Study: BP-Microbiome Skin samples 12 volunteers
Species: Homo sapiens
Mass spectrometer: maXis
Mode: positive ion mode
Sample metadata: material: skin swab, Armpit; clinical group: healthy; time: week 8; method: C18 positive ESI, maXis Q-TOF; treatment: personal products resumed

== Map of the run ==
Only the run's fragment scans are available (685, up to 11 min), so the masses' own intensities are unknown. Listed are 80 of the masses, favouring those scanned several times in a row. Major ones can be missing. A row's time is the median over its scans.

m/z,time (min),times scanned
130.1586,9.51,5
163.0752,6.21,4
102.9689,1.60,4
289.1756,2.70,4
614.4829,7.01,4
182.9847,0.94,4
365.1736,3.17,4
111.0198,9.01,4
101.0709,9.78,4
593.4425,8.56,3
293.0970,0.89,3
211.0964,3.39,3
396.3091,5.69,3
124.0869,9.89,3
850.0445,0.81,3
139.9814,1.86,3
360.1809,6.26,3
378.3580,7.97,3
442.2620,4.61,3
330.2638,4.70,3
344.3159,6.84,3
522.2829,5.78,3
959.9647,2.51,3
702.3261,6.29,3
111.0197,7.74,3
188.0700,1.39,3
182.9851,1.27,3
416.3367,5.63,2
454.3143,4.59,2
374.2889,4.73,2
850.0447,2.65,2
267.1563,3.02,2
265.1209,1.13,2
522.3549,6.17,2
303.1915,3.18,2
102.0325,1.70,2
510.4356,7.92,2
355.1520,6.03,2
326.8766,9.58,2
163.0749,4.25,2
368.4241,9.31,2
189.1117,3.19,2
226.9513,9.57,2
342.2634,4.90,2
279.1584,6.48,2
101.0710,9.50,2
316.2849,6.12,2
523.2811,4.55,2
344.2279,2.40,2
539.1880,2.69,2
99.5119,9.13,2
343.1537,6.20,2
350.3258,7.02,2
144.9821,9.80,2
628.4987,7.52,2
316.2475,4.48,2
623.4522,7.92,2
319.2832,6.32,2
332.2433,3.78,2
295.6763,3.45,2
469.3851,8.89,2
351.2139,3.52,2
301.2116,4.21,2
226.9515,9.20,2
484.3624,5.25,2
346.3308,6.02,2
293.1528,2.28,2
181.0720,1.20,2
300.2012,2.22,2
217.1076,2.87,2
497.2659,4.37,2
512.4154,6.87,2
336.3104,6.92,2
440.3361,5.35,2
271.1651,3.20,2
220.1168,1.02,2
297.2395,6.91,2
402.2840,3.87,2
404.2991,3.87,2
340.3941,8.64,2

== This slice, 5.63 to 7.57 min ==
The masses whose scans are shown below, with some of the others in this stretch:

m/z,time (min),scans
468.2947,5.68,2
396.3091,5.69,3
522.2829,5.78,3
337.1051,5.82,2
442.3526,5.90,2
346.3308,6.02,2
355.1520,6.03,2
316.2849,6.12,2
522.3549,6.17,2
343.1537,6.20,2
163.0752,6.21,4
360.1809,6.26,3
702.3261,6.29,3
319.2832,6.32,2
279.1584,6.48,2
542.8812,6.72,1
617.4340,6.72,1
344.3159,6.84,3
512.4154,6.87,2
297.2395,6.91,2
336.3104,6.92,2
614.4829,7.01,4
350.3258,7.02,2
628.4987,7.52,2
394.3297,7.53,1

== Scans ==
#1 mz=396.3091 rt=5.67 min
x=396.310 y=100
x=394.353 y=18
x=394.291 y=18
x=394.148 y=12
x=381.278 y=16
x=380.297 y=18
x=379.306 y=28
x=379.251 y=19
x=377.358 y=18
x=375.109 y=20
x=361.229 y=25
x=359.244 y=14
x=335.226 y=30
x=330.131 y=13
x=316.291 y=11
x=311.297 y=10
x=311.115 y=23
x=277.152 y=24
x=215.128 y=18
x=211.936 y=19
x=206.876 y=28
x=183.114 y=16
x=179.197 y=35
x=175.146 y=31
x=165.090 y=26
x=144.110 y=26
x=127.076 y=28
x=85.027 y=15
Tentative composition C23H42NO4+. This scan alone may not settle the call. Some main peaks are unassigned, so the spectrum may be mixed.

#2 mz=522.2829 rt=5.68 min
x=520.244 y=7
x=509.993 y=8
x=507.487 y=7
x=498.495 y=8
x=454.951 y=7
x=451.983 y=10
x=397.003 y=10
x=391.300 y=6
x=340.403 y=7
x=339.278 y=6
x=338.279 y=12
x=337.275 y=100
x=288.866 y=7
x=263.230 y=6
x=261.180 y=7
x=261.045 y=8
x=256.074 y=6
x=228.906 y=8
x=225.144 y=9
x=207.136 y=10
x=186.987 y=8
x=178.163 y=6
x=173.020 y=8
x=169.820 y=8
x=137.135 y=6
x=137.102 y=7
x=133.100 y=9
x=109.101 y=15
Tentative composition C24H45NO9P+. Class: Glycerophospholipids.
Peak assignments: 391.300 C21H44O4P+ (C3HNO5 lost) | 337.275 C21H37O3+ (C3H8NO6P lost) | 207.136 C13H19O2+ | 173.020 C3H10O6P+ | 133.100 C10H13+ | 109.101 C8H13+

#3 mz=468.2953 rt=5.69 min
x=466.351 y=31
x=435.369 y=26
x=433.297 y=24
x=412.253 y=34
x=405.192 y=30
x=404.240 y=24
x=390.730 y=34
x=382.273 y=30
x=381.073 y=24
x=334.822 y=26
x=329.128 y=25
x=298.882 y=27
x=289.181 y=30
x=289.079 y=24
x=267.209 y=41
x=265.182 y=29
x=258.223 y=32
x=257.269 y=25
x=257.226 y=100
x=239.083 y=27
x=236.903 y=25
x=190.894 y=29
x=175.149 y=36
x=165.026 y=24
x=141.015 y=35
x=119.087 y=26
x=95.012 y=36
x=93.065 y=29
Tentative composition C25H42NO7+. This scan alone may not settle the call. Some main peaks are unassigned, so the spectrum may be mixed.

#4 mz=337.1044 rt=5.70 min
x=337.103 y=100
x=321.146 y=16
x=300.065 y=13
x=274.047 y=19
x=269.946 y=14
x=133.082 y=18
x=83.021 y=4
Tentative composition C18H18NaO5+. This ion alone may not settle the call.

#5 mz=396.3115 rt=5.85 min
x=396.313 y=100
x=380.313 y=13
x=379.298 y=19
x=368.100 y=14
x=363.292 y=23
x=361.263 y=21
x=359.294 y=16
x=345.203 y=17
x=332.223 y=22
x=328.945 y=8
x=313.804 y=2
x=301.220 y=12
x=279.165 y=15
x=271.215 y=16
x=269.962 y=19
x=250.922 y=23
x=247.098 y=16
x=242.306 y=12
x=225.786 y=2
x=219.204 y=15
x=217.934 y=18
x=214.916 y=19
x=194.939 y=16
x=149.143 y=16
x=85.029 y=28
Tentative composition C23H42NO4+. This scan alone may not settle the call. Some main peaks are unassigned, so the spectrum may be mixed.

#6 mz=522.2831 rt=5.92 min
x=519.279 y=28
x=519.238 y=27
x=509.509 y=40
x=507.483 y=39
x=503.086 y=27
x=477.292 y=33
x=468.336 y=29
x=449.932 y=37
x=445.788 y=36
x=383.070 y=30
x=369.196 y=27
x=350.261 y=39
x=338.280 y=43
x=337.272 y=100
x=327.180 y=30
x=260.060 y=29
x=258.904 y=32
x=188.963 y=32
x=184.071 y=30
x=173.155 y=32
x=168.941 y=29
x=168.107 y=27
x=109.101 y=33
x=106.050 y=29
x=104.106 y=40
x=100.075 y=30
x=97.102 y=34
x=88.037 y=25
Low-mass fragments fit 109.101 C8H13+, 106.050 C3H8NO3+, 104.106 C5H14NO+, 97.102 C7H13+.

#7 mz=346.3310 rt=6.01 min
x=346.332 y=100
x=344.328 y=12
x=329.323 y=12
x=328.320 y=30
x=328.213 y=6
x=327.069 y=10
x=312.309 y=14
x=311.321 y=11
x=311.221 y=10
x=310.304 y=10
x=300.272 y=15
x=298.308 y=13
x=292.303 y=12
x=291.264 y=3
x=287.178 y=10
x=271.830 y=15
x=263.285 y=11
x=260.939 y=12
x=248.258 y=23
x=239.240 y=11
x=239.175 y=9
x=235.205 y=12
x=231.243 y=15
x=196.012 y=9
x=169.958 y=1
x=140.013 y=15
Tentative composition C20H44NO3+.

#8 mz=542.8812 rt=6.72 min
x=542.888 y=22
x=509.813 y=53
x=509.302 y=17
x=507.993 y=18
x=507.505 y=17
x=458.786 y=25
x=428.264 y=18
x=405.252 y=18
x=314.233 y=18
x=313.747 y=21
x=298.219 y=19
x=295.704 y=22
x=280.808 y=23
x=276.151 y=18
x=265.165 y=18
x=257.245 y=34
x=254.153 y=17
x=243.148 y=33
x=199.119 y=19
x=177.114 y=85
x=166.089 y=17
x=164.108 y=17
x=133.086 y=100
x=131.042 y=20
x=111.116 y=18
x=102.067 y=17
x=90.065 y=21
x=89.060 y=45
Low-mass fragments fit 111.116 C8H15+, 89.060 C4H9O2+.

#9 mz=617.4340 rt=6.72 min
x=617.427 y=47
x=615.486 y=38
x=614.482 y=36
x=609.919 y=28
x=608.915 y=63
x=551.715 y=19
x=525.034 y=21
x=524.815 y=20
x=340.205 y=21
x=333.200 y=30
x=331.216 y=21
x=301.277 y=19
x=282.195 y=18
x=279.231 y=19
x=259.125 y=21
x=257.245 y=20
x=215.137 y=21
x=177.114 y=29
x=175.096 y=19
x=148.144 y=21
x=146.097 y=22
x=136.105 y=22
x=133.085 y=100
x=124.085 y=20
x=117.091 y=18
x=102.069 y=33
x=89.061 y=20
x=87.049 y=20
Low-mass fragments fit 148.144 C6H18N3O+, 146.097 C10H12N+, 89.061 C4H9O2+.

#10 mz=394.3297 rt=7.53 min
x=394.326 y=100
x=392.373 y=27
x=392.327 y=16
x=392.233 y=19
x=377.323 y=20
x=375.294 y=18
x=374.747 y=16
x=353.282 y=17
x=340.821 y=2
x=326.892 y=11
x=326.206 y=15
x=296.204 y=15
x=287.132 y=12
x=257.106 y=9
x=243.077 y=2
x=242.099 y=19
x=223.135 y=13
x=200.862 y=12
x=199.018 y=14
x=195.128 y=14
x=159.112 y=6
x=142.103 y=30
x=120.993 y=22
Composition C22H45NNaO3+; not identified further. This ion alone may not settle the call. Some main peaks are unassigned, so the spectrum may be mixed.

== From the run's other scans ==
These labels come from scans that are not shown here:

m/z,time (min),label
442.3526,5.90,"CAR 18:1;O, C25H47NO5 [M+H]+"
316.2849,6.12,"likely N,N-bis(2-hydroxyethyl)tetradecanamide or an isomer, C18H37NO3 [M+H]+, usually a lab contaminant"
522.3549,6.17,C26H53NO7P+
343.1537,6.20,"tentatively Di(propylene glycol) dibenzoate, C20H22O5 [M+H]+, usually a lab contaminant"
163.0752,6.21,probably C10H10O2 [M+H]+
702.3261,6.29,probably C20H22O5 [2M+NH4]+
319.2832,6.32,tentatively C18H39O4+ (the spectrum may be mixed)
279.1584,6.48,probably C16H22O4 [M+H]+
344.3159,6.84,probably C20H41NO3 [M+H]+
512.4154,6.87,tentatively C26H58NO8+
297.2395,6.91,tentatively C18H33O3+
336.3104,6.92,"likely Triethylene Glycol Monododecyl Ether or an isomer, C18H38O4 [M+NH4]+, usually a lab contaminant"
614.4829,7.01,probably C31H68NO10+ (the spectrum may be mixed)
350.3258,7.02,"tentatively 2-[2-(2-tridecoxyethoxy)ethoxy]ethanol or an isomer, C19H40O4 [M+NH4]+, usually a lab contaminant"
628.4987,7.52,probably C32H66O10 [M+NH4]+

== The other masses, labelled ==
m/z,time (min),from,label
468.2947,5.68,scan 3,tentatively C25H42NO7+ (the spectrum may be mixed)
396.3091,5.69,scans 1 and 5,tentatively C23H42NO4+ (the spectrum may be mixed)
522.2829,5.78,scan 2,tentatively C24H45NO9P+
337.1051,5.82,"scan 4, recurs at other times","tentatively C18H18NaO5+ (perhaps background, or a peak's tail)"
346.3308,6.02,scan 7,tentatively C20H44NO3+
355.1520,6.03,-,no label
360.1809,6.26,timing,"probably [M+NH4]+ of the molecule that gives 343.1537 (tentatively Di(propylene glycol) dibenzoate), usually a lab contaminant"
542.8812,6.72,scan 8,no label
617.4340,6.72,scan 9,no label
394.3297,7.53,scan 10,probably C22H45NNaO3+ (the spectrum may be mixed)

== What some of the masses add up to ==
- At 6.20 min, 2 masses probably come from one molecule, tentatively Di(propylene glycol) dibenzoate (C20H22O5), usually a lab contaminant: 343.1537 [M+H]+ and 360.1809 [M+NH4]+.